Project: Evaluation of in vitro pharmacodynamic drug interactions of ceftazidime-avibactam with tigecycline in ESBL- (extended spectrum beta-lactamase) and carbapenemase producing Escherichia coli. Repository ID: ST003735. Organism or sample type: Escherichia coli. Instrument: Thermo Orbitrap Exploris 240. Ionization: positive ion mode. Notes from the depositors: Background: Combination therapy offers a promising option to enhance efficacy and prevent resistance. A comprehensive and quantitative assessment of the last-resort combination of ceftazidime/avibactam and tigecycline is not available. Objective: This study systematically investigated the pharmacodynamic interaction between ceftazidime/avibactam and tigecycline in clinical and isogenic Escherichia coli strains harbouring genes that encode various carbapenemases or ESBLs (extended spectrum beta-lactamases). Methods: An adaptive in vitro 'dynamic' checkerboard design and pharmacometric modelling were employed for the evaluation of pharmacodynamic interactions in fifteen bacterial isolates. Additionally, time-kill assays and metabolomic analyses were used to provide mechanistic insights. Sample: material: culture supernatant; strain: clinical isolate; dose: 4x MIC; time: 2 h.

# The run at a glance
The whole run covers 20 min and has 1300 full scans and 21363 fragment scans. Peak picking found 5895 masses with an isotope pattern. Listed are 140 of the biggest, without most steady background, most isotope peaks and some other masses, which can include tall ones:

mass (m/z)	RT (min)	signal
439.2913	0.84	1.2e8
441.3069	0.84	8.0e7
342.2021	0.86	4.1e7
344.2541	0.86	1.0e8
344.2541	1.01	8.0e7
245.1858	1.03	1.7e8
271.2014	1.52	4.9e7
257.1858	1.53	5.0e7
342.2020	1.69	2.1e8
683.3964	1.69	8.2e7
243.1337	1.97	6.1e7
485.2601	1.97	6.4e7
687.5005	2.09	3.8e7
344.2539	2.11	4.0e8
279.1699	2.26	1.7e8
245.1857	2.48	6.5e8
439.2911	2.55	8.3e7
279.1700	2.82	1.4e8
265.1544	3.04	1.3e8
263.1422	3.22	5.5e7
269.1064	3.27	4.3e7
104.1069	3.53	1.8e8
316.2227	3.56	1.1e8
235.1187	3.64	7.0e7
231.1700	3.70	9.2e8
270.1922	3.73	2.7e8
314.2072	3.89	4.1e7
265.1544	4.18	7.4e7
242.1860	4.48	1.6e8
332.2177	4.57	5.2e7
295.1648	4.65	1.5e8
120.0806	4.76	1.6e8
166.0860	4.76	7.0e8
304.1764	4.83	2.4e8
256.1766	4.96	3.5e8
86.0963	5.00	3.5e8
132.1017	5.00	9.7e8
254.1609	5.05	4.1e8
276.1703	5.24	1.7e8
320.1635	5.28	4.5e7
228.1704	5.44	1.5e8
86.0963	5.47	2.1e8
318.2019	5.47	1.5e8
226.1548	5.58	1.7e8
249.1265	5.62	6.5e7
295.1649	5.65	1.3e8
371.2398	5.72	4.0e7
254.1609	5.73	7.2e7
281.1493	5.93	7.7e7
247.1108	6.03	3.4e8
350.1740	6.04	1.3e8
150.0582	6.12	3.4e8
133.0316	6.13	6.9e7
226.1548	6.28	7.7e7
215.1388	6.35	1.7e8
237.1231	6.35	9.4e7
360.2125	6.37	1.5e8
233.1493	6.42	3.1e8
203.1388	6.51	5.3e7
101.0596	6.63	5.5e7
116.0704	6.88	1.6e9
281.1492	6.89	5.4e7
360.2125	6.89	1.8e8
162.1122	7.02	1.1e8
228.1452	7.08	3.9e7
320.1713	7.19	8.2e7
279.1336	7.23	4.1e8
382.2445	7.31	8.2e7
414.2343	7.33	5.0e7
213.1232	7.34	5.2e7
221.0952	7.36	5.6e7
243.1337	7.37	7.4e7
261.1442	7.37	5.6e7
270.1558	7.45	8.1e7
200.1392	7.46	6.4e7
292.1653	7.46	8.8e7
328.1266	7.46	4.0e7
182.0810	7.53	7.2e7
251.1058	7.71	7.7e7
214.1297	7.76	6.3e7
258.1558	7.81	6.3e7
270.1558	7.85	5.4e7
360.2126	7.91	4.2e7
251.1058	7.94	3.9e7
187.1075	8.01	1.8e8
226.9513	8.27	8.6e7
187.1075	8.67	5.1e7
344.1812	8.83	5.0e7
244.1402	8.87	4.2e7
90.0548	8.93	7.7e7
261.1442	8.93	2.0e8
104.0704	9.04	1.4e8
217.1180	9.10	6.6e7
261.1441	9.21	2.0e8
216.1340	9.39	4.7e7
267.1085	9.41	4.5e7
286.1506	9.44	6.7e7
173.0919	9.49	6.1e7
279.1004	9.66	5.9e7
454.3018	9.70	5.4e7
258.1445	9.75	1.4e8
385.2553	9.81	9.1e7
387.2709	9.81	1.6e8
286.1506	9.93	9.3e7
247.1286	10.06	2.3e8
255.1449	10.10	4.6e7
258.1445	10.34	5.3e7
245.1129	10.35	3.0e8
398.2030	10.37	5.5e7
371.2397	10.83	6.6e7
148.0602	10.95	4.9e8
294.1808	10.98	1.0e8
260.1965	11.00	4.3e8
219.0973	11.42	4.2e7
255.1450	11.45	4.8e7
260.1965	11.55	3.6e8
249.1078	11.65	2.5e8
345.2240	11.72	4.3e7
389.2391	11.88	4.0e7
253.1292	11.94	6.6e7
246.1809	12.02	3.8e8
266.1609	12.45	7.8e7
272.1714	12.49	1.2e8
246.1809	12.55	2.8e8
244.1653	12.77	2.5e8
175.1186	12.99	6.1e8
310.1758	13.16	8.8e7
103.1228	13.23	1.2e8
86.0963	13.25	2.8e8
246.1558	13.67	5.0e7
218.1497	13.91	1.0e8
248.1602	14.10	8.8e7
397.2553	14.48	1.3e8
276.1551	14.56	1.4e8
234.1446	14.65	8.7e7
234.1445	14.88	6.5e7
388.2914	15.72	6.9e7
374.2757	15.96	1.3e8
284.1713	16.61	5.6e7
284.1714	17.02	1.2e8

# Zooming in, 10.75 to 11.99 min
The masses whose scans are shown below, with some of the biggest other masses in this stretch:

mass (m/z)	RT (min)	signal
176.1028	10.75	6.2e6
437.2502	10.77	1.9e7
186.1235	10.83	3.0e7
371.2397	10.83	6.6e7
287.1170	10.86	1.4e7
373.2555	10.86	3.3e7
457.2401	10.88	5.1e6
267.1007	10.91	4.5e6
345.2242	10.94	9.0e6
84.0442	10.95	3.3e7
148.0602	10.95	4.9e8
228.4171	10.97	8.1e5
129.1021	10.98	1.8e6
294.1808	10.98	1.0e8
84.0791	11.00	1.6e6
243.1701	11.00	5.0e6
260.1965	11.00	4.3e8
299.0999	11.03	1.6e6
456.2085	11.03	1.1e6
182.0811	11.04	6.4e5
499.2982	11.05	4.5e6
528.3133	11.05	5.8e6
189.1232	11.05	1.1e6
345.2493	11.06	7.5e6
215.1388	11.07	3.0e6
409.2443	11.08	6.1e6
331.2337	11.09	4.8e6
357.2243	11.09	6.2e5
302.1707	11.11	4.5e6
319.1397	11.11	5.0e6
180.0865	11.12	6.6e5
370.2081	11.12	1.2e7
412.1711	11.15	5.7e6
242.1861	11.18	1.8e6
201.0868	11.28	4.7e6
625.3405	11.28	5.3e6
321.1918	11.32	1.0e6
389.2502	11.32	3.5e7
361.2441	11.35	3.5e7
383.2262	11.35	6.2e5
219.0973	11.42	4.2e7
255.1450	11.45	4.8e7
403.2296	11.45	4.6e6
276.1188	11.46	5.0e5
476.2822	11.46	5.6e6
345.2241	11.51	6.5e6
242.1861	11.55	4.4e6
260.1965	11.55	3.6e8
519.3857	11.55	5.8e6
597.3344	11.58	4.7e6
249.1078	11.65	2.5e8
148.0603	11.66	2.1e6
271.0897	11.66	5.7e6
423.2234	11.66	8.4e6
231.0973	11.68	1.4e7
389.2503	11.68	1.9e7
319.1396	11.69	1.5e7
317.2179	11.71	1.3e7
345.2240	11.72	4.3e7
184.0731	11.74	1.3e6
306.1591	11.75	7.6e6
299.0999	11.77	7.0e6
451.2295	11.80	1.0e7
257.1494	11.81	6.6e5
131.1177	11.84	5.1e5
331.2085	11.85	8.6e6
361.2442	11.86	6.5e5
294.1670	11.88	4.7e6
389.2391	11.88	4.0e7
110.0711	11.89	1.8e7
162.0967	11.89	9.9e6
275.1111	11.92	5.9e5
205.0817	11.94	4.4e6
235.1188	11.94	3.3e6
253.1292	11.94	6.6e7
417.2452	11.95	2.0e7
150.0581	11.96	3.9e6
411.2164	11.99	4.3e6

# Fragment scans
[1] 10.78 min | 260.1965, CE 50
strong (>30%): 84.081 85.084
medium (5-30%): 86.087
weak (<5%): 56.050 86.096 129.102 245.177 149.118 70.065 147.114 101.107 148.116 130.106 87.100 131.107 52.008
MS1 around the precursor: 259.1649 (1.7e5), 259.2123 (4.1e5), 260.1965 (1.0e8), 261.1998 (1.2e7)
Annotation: Tentatively H-Lys-Leu-OH, CC(C)CC(NC(=O)C(N)CCCCN)C(=O)O or a related isomer (C12H25N3O3, [M+H]+). Confidence 0.60.
Peaks: 56.050 C3H6N+; 84.081 C5H10N+

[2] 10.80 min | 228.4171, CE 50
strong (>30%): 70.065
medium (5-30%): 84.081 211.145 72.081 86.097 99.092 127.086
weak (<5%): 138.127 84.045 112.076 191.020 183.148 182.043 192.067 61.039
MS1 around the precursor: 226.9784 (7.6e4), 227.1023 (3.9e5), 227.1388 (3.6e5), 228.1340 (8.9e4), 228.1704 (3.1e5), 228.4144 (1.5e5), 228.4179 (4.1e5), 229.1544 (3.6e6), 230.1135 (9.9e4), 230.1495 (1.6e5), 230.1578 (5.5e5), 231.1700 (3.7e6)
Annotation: Unassigned. The spectrum may be mixed.

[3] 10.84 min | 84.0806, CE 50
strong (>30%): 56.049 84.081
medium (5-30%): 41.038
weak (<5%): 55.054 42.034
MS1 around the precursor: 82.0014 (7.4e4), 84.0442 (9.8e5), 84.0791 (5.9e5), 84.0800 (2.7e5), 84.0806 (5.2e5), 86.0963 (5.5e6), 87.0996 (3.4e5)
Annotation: Composition C5H10N+; not identified further. Confidence 1.00.
Peaks: 41.038 C3H5+ (loss of C2H5N); 56.049 C3H6N+ (loss of C2H4); 84.081 C5H10N+ precursor
Ranked candidates: 0.13 Prolinol, OCC1CCCN1 as [M+H-H2O]+; 0.10 piperidin-3-ol, OC1CCCNC1 as [M+H-H2O]+; 0.05 Tetrahydropyridine, C1=CNCCC1 as [M+H]+; 0.72 other

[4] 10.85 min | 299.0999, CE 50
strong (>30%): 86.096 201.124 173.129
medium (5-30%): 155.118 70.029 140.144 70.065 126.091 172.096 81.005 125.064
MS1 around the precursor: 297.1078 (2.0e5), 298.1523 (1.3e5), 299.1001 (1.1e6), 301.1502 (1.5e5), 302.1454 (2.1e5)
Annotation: Ion C9H20N2O7P+, likely [M+H]+ of C9H19N2O7P; structure open. Confidence 0.92.
Peaks: 70.029 C3H4NO+; 70.065 C4H8N+; 86.096 C5H12N+; 126.091 C7H12NO+; 140.144 C9H18N+; 155.118 C8H15N2O+; 172.096 C8H14NO3+; 173.129 C8H17N2O2+; 201.124 C9H17N2O3+ (loss of H3PO4)
Ranked candidates for C9H19N2O7P [M+H]+: 0.08 CCC(C)C(NC(=O)C(N)COP(=O)(O)O)C(=O)O (in silico); 0.04 CC(C)CC(NC(=O)C(N)COP(=O)(O)O)C(=O)O (in silico); 0.88 other

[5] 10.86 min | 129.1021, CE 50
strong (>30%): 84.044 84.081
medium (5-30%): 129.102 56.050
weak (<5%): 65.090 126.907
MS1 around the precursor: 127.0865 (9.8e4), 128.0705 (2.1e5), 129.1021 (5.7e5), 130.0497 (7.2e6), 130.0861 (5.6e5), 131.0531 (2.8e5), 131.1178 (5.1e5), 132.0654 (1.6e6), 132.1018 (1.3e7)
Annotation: Composition C6H13N2O+; not identified further. Possibly formed in the source. Confidence 1.00.
Peaks: 56.050 C3H6N+ (loss of C3H7NO); 84.044 C4H6NO+ (loss of C2H7N); 84.081 C5H10N+ (loss of CH3NO); 129.102 C6H13N2O+ precursor

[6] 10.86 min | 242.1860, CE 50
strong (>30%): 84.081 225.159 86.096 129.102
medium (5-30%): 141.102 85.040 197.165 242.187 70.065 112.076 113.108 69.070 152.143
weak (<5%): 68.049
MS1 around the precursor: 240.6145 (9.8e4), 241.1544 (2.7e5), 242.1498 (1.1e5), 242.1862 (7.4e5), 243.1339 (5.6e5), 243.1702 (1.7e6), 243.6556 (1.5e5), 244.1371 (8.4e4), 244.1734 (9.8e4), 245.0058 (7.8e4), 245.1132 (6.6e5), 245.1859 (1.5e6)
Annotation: Ion C12H24N3O2+, likely [M+H]+ of C12H23N3O2; structure open. Confidence 0.76.
Peaks: 68.049 C4H6N+; 69.070 C5H9+; 70.065 C4H8N+; 84.081 C5H10N+; 85.040 C3H5N2O+; 86.096 C5H12N+; 112.076 C6H10NO+; 113.108 C6H13N2+; 129.102 C6H13N2O+; 141.102 C7H13N2O+; 152.143 C10H18N+ (loss of C2H6N2O2); 197.165 C11H21N2O+ (loss of CH3NO); 225.159 C12H21N2O2+ (loss of NH3); 242.187 C12H24N3O2+ precursor
Ranked candidates for C12H23N3O2 [M+H]+: 0.24 3-(4-aminobutyl)-6-(2-methylpropyl)piperazine-2,5-dione, CC(C)CC1NC(=O)C(CCCCN)NC1=O; 0.04 3-(4-aminobutyl)-6-[(2S)-butan-2-yl]piperazine-2,5-dione, CCC(C)C1NC(=O)C(CCCCN)NC1=O (in silico); 0.72 other

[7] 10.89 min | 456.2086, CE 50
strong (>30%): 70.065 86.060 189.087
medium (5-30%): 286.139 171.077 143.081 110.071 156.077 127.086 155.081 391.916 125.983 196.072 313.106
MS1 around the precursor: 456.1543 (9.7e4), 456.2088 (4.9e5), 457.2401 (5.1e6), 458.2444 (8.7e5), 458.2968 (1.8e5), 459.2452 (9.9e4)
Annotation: Ion C19H30N5O8+, likely [M+H]+ of C19H29N5O8; structure open. Confidence 0.98.
Peaks: 70.065 C4H8N+; 86.060 C4H8NO+; 110.071 C5H8N3+; 125.983 C4NO4+; 127.086 C6H11N2O+; 143.081 C6H11N2O2+; 155.081 C7H11N2O2+; 156.077 C6H10N3O2+; 171.077 C7H11N2O3+; 189.087 C7H13N2O4+; 196.072 C8H10N3O3+; 286.139 C12H20N3O5+

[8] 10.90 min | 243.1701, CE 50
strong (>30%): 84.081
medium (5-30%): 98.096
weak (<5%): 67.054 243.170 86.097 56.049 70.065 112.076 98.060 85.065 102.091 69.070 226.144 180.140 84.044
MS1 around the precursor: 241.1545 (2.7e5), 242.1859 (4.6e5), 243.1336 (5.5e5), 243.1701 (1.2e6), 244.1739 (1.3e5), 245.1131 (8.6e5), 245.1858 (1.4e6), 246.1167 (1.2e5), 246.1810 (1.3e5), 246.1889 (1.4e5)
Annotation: Elutes with scan 1, and together they fit one molecule, C12H25N3O3, as [M+H]+ there and [M+H-NH3]+ here. That would make the ion C12H23N2O3+.
Peaks: 84.081 C5H10N+; 98.096 C6H12N+; 243.170 C12H23N2O3+ precursor

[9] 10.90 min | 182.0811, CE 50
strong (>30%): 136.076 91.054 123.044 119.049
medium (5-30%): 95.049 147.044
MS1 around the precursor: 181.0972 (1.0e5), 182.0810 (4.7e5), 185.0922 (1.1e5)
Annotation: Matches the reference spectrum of Tyrosine. Formula C9H11NO3, ion [M+H]+, structure NC(Cc1ccc(O)cc1)C(=O)O.
Peaks: 91.054 C7H7+ benzyl/tropylium; 95.049 C6H7O+ (*c1ccc(O)cc1); 119.049 C8H7O+ (loss of CH5NO2); 123.044 C7H7O2+ (loss of C2H5NO); 136.076 C8H10NO+ tyrosine immonium; 147.044 C9H7O2+ (loss of H2O + NH3)

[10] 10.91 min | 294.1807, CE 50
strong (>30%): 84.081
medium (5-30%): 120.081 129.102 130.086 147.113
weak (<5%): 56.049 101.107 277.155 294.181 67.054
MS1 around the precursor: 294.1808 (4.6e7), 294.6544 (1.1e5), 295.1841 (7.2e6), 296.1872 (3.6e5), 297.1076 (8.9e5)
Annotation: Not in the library, but it fragments like a known compound (NCCCCC(NC(=O)Cc1ccccc1)C(=O)O) offset by +29.0265 = +CH3N. 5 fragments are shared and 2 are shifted. So [M+H]+ of C15H23N3O3. The scaffold is a hypothesis.
Peaks: 56.049 C3H6N+; 67.054 C5H7+; 84.081 C5H10N+; 101.107 C5H13N2+; 120.081 C8H10N+; 129.102 C6H13N2O+; 130.086 C6H12NO2+; 147.113 C6H15N2O2+; 277.155 C15H21N2O3+ (loss of NH3); 294.181 C15H24N3O3+ precursor

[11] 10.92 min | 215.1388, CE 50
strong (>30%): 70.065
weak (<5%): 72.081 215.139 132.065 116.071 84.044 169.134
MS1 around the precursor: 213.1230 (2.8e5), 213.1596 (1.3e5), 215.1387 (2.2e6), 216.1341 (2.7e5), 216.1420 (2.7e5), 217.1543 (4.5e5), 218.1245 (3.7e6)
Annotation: Composition C10H19N2O3+; not identified further. Possibly formed in the source. Confidence 1.00.
Peaks: 70.065 C4H8N+; 215.139 C10H19N2O3+ precursor

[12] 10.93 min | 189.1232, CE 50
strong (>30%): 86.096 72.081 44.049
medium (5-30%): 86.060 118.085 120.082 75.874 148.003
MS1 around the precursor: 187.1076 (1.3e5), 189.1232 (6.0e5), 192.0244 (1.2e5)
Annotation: Composition C8H17N2O3+; not identified further. Possibly formed in the source. Confidence 1.00.
Peaks: 44.049 C2H6N+; 72.081 C4H10N+; 86.060 C4H8NO+; 86.096 C5H12N+

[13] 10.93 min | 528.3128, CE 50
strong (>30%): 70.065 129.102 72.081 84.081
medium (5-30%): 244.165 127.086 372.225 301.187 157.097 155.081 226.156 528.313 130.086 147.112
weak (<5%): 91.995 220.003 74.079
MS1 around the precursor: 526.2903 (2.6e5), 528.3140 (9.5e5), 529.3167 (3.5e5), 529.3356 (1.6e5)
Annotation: Ion C23H42N7O7+, likely [M+H]+ of C23H41N7O7; structure open. Confidence 0.99.
Peaks: 70.065 C4H8N+; 72.081 C4H10N+; 84.081 C5H10N+; 127.086 C6H11N2O+; 129.102 C6H13N2O+; 130.086 C6H12NO2+; 147.112 C6H15N2O2+; 155.081 C7H11N2O2+; 157.097 C7H13N2O2+; 244.165 C11H22N3O3+; 301.187 C13H25N4O4+; 372.225 C18H32N2O6+•; 528.313 C23H42N7O7+ precursor

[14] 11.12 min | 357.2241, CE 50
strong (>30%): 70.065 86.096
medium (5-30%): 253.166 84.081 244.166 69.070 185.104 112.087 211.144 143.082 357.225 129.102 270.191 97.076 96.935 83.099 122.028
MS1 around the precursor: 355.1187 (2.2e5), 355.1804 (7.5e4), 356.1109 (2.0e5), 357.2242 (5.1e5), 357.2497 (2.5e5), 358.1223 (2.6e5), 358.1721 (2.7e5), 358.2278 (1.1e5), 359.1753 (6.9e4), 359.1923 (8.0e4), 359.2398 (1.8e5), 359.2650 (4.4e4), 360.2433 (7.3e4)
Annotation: Composition C15H29N6O4+; not identified further. This ion alone may not settle the call. Confidence 0.97.
Peaks: 69.070 C5H9+; 70.065 C4H8N+; 84.081 C5H10N+; 86.096 C5H12N+; 97.076 C5H9N2+; 112.087 C5H10N3+; 129.102 C6H13N2O+; 143.082 C6H11N2O2+; 185.104 C7H13N4O2+; 211.144 C11H19N2O2+; 244.166 C11H22N3O3+; 253.166 C12H21N4O2+; 357.225 C15H29N6O4+ precursor

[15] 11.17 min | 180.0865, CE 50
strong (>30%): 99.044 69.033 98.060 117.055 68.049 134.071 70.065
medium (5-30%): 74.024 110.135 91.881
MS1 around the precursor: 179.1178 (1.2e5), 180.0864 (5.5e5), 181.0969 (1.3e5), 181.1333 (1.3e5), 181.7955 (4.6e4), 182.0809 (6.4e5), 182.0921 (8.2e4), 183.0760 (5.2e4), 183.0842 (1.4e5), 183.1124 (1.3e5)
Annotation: Composition C6H14NO5+; not identified further. Confidence 1.00.
Peaks: 68.049 C4H6N+; 69.033 C4H5O+; 70.065 C4H8N+; 74.024 C2H4NO2+; 98.060 C5H8NO+; 99.044 C5H7O2+; 117.055 C5H9O3+ (loss of CH5NO2)

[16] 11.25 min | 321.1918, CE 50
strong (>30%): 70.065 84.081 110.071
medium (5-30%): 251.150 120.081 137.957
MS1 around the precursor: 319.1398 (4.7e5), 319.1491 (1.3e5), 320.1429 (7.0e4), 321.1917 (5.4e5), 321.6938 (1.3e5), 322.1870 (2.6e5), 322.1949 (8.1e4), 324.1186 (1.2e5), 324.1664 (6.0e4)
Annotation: Formula only (level 4): C16H24N4O3, [M+H]+.
Peaks: 70.065 C4H8N+; 84.081 C5H10N+; 110.071 C5H8N3+; 120.081 C8H10N+; 251.150 C12H19N4O2+ (loss of C4H6O)

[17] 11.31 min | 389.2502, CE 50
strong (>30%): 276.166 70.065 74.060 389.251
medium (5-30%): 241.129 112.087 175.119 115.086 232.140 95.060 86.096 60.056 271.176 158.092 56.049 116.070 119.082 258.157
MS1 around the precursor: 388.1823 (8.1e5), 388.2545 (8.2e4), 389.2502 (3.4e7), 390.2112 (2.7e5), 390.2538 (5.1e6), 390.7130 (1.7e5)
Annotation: Composition C16H33N6O5+; not identified further. Confidence 0.99. Likely class: Polypeptides.
Peaks: 56.049 C3H6N+; 70.065 C4H8N+; 74.060 C3H8NO+; 86.096 C5H12N+; 95.060 C5H7N2+; 112.087 C5H10N3+; 115.086 C5H11N2O+; 116.070 C5H10NO2+; 119.082 C4H11N2O2+; 158.092 C6H12N3O2+; 175.119 C6H15N4O2+; 232.140 C8H18N5O3+; 241.129 C10H17N4O3+; 271.176 C12H23N4O3+; 276.166 C10H22N5O4+; 389.251 C16H33N6O5+ precursor

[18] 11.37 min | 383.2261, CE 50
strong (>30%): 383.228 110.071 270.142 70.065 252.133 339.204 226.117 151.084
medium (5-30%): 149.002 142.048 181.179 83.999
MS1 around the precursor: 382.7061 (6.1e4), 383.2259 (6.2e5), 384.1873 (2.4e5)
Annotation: Ion C16H32N4NaO5+, likely [M+Na]+ of C16H32N4O5; structure open. Confidence 0.96.
Peaks: 70.065 C4H8N+; 110.071 C5H8N3+; 142.048 C4H9NNaO3+; 151.084 C6H12N2NaO+; 270.142 C10H21N3NaO4+; 383.228 C16H32N4NaO5+ precursor
Ranked candidates for C16H32N4O5 [M+Na]+: 0.06 Thr-Lys-Ile, CCC(C)C(NC(=O)C(CCCCN)NC(=O)C(N)C(C)O)C(=O)O; 0.04 Thr-Lys-Leu, CC(C)CC(NC(=O)C(CCCCN)NC(=O)C(N)C(C)O)C(=O)O; 0.90 other

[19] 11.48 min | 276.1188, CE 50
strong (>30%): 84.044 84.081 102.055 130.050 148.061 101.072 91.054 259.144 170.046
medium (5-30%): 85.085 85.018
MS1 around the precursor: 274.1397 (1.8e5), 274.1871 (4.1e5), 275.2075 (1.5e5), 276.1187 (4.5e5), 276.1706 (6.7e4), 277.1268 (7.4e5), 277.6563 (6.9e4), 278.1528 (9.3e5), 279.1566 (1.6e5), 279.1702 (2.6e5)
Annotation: Composition C10H18N3O6+; not identified further. Confidence 0.97.
Peaks: 84.044 C4H6NO+; 84.081 C5H10N+; 91.054 C7H7+; 101.072 C4H9N2O+; 102.055 C4H8NO2+; 130.050 C5H8NO3+; 148.061 C5H10NO4+; 170.046 C7H8NO4+

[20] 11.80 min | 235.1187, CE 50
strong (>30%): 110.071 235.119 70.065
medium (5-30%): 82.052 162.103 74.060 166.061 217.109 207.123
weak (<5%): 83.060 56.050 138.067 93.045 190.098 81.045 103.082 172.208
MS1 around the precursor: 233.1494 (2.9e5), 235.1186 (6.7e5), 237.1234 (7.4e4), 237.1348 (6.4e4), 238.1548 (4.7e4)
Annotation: Putatively Cyclo(his-pro) (C11H14N4O2, [M+H]+): c1nc[nH]c1CC1NC(=O)C2CCCN2C1=O.
Peaks: 70.065 C4H8N+; 81.045 C4H5N2+; 83.060 C4H7N2+; 93.045 C5H5N2+; 110.071 C5H8N3+; 162.103 C9H12N3+ (loss of C2H3NO2); 166.061 C7H8N3O2+ (loss of C4H7N); 190.098 C10H12N3O+ (loss of CH3NO); 207.123 C10H15N4O+ (loss of CO); 235.119 C11H15N4O2+ precursor

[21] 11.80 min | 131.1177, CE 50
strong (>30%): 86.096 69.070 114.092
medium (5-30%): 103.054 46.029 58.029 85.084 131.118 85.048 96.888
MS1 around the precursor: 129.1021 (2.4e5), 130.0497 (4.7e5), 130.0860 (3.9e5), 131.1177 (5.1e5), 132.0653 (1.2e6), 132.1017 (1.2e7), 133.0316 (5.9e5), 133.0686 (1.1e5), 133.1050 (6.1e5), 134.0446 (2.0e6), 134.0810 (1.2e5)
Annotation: Ion C6H15N2O+, likely [M+H]+ of C6H14N2O; structure open. Confidence 0.97.
Peaks: 46.029 CH4NO+ (loss of C5H11N); 58.029 C2H4NO+ (loss of C4H11N); 69.070 C5H9+ (loss of CH6N2O); 86.096 C5H12N+ (loss of CH3NO); 114.092 C6H12NO+ (loss of NH3); 131.118 C6H15N2O+ precursor
Ranked candidates for C6H14N2O [M+H]+: 0.45 N-(5-aminopentyl)formamide, NCCCCCNC=O; 0.55 other

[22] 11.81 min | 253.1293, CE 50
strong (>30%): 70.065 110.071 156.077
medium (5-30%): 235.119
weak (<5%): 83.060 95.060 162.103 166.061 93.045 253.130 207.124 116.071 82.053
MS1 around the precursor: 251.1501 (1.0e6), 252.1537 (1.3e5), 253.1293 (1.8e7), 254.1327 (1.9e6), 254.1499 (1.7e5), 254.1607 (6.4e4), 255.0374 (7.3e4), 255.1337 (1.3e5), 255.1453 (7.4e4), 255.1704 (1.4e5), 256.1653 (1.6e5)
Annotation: Composition C11H17N4O3+; not identified further. Confidence 1.00.
Peaks: 70.065 C4H8N+; 83.060 C4H7N2+; 95.060 C5H7N2+; 110.071 C5H8N3+; 156.077 C6H10N3O2+ (loss of C5H7NO); 235.119 C11H15N4O2+ (loss of H2O); 253.130 C11H17N4O3+ precursor

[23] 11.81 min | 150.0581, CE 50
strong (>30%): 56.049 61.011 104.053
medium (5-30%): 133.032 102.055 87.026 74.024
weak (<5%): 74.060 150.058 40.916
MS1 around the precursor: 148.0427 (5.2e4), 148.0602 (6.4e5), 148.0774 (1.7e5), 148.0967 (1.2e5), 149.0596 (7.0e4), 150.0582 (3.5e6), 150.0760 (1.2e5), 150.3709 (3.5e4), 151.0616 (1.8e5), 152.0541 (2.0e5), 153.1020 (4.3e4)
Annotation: [M+H]+, C5H11NO2S, CSCCC(N)C(=O)O, Methionine [level 2].
Peaks: 56.049 C3H6N+ (loss of C2H6O2S); 61.011 C2H5S+ (loss of C3H7NO2); 74.024 C2H4NO2+ (loss of C3H8S); 74.060 C3H8NO+ (loss of C2H4OS); 87.026 C4H7S+ (loss of CH5NO2); 102.055 C4H8NO2+ (loss of CH4S); 104.053 C4H10NS+ (loss of CH2O2); 133.032 C5H9O2S+ (loss of NH3); 150.058 C5H12NO2S+ precursor

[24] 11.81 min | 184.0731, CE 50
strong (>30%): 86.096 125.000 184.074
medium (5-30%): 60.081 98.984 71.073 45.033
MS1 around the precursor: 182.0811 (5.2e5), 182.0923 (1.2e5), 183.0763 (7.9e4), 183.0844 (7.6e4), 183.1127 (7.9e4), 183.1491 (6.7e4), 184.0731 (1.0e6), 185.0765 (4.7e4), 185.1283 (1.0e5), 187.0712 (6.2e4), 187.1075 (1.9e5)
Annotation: Composition C5H15NO4P+; not identified further. Confidence 1.00.
Peaks: 45.033 C2H5O+; 60.081 C3H10N+; 86.096 C5H12N+ (loss of H3PO4); 98.984 H4O4P+ (loss of C5H11N); 125.000 C2H6O4P+ (loss of C3H9N); 184.074 C5H15NO4P+ precursor

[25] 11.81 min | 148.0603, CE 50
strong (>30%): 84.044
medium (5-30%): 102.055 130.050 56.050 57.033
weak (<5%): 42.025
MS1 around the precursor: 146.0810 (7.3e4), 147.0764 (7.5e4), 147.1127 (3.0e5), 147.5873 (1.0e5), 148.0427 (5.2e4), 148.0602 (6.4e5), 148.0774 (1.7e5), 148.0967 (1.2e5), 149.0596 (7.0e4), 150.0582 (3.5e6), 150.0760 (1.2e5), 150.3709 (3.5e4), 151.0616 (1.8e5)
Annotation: Composition C5H10NO4+; not identified further. Possibly formed in the source. Confidence 1.00.
Peaks: 56.050 C3H6N+ (loss of C2H4O4); 57.033 C3H5O+ (loss of C2H5NO3); 84.044 C4H6NO+ (loss of CH2O2 + H2O); 102.055 C4H8NO2+ (loss of CH2O2); 130.050 C5H8NO3+ (loss of H2O)

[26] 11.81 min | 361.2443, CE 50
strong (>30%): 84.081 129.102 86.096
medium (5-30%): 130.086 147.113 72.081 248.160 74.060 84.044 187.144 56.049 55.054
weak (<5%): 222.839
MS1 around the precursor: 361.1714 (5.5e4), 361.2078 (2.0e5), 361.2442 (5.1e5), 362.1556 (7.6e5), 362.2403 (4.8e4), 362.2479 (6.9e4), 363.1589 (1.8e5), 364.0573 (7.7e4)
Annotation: Ion C16H33N4O5+, likely [M+H]+ of C16H32N4O5; structure open. Confidence 0.99.
Peaks: 55.054 C4H7+; 56.049 C3H6N+; 72.081 C4H10N+; 74.060 C3H8NO+; 84.044 C4H6NO+; 84.081 C5H10N+; 86.096 C5H12N+; 129.102 C6H13N2O+; 130.086 C6H12NO2+; 147.113 C6H15N2O2+; 187.144 C9H19N2O2+; 248.160 C10H22N3O4+
Ranked candidates for C16H32N4O5 [M+H]+: 0.47 isoleucylthreonyllysine, CCC(C)C(N)C(=O)NC(C(=O)NC(CCCCN)C(=O)O)C(C)O; 0.05 leucylthreonyllysine, CC(C)CC(N)C(=O)NC(C(=O)NC(CCCCN)C(=O)O)C(C)O; 0.48 other

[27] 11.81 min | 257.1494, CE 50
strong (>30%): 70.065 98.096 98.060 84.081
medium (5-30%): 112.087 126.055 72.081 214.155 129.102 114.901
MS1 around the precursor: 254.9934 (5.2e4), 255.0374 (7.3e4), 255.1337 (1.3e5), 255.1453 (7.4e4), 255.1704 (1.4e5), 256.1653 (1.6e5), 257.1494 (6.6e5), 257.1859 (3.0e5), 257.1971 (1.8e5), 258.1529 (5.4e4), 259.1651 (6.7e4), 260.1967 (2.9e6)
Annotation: Ion C12H21N2O4+, likely [M+H]+ of C12H20N2O4; structure open. Confidence 0.77. Likely class: Carboxylic acids and derivatives.
Peaks: 70.065 C4H8N+; 72.081 C4H10N+; 84.081 C5H10N+; 98.060 C5H8NO+; 98.096 C6H12N+; 126.055 C6H8NO2+; 129.102 C6H13N2O+
Ranked candidates for C12H20N2O4 [M+H]+: 0.08 CCC(C)C(NC(=O)C1CCCN1C=O)C(=O)O (in silico); 0.07 CC(C)CC(NC(=O)C1CCCN1C=O)C(=O)O (in silico); 0.85 other

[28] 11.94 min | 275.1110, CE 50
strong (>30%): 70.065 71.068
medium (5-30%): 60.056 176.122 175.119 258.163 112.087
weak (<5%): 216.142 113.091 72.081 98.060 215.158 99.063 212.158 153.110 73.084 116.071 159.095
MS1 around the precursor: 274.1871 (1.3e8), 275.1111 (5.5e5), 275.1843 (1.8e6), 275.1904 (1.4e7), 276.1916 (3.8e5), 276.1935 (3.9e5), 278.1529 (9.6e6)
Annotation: Comes out with scan 22, and together they fit one molecule, C11H16N4O3, as [M+H]+ there and [M+Na]+ here. Likely Pro-His, O=C(O)C(Cc1cnc[nH]1)NC(=O)C1CCCN1 or a close isomer (C11H16N4O3, [M+Na]+). This ion alone may not settle the call. Confidence 0.73. The spectrum may be mixed.
Peaks: 70.065 C4H8N+; 72.081 C4H10N+; 112.087 C5H10N3+

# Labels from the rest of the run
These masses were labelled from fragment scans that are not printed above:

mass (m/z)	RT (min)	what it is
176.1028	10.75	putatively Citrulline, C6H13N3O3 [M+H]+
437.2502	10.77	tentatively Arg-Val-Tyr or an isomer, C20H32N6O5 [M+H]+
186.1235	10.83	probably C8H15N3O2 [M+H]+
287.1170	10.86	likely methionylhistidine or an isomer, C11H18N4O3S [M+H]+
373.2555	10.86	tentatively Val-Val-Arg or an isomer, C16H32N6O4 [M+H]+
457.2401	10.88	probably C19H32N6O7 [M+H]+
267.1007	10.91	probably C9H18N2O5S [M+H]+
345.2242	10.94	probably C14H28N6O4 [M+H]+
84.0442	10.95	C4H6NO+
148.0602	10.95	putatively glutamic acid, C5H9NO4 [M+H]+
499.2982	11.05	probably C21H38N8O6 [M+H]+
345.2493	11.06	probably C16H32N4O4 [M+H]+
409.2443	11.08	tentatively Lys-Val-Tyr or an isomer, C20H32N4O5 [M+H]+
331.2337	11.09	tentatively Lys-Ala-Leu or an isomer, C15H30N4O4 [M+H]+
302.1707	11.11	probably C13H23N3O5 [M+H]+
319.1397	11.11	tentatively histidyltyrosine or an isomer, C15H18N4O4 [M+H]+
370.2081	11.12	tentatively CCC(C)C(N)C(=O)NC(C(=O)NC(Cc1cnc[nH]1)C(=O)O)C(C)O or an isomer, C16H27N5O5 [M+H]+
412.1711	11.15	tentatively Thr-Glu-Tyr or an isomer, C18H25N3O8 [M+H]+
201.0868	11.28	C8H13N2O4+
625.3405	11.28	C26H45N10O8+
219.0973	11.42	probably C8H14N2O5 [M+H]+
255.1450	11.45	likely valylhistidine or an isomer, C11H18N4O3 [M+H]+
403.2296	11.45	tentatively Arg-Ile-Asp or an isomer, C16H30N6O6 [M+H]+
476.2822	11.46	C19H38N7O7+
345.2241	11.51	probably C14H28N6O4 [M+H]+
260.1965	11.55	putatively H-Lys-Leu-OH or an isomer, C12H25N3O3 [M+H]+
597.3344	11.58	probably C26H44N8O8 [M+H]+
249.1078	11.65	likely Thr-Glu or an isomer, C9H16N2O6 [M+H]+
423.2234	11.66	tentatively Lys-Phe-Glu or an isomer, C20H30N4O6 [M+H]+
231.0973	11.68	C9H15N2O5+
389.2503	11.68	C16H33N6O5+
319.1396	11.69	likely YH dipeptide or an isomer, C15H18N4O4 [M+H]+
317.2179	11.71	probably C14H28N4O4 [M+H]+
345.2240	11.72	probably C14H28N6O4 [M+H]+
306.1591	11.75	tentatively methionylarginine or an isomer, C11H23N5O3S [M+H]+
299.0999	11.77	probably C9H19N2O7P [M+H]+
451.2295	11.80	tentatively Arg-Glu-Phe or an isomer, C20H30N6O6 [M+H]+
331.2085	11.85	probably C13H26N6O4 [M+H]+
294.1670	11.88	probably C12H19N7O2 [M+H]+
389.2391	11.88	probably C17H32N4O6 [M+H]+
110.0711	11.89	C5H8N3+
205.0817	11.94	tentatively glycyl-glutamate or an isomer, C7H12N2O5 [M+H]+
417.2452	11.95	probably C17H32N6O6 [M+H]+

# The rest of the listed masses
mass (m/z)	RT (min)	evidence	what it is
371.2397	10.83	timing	probably [2M+H]+ of the molecule that gives 186.1235 (C8H15N3O2)
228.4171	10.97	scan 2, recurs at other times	not assigned (perhaps background, or a peak's tail)
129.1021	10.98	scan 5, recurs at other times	C6H13N2O+ (perhaps background, or a peak's tail)
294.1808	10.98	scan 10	probably C15H23N3O3 [M+H]+
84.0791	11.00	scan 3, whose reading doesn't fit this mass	not assigned
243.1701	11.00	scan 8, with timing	probably [M+H-NH3]+ of the molecule that gives 260.1965 (tentatively H-Lys-Leu-OH or an isomer)
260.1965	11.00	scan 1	tentatively H-Lys-Leu-OH or an isomer, C12H25N3O3 [M+H]+
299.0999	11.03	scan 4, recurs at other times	probably C9H19N2O7P [M+H]+ (perhaps background, or a peak's tail)
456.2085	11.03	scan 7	probably C19H29N5O8 [M+H]+
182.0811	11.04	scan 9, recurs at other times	putatively Tyrosine, C9H11NO3 [M+H]+ (perhaps background, or a peak's tail)
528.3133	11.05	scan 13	probably C23H41N7O7 [M+H]+
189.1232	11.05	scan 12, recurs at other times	C8H17N2O3+ (perhaps background, or a peak's tail)
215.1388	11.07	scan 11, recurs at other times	C10H19N2O3+ (perhaps background, or a peak's tail)
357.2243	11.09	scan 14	probably C15H29N6O4+
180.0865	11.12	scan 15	C6H14NO5+
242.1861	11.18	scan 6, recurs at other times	probably C12H23N3O2 [M+H]+ (perhaps background, or a peak's tail)
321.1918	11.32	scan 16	probably C16H24N4O3 [M+H]+
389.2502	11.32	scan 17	C16H33N6O5+
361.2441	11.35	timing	probably [M+H]+ of the molecule that gives 383.2262 (C16H32N4O5)
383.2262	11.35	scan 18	probably C16H32N4O5 [M+Na]+
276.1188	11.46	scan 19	C10H18N3O6+
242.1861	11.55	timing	probably [M+H-H2O]+ of the molecule that gives 260.1965 (putatively H-Lys-Leu-OH or an isomer)
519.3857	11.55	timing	probably [2M+H]+ of the molecule that gives 260.1965 (putatively H-Lys-Leu-OH or an isomer)
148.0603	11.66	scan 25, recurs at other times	C5H10NO4+ (perhaps background, or a peak's tail)
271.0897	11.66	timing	probably [M+Na]+ of the molecule that gives 249.1078 (likely Thr-Glu or an isomer)
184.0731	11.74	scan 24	C5H15NO4P+
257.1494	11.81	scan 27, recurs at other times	probably C12H20N2O4 [M+H]+ (perhaps background, or a peak's tail)
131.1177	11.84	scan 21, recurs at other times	probably C6H14N2O [M+H]+ (perhaps background, or a peak's tail)
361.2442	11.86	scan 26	probably C16H32N4O5 [M+H]+
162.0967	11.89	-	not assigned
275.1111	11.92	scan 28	likely Pro-His or an isomer, C11H16N4O3 [M+Na]+ (the spectrum may be mixed)
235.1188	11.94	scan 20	putatively Cyclo(his-pro), C11H14N4O2 [M+H]+
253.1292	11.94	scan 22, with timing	probably [M+H]+ of the molecule that gives 275.1111 (likely Pro-His or an isomer)
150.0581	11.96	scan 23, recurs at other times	putatively Methionine, C5H11NO2S [M+H]+ (perhaps background, or a peak's tail)
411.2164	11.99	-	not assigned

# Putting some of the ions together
- At 10.83 min, 2 masses probably come from one molecule, C8H15N3O2: 186.1235 [M+H]+ and 371.2397 [2M+H]+.
- At 11.00 min, 2 masses probably come from one molecule, tentatively H-Lys-Leu-OH or an isomer (C12H25N3O3): 260.1965 [M+H]+ and 243.1701 [M+H-NH3]+.
- At 11.35 min, 2 masses probably come from one molecule, C16H32N4O5: 383.2262 [M+Na]+ and 361.2441 [M+H]+.
- At 11.55 min, 3 masses probably come from one molecule, putatively H-Lys-Leu-OH or an isomer (C12H25N3O3): 260.1965 [M+H]+, 242.1861 [M+H-H2O]+ and 519.3857 [2M+H]+.
- At 11.65 min, 2 masses probably come from one molecule, likely Thr-Glu or an isomer (C9H16N2O6): 249.1078 [M+H]+ and 271.0897 [M+Na]+.
- At 11.92 min, 2 masses probably come from one molecule, likely Pro-His or an isomer (C11H16N4O3): 275.1111 [M+Na]+ and 253.1292 [M+H]+.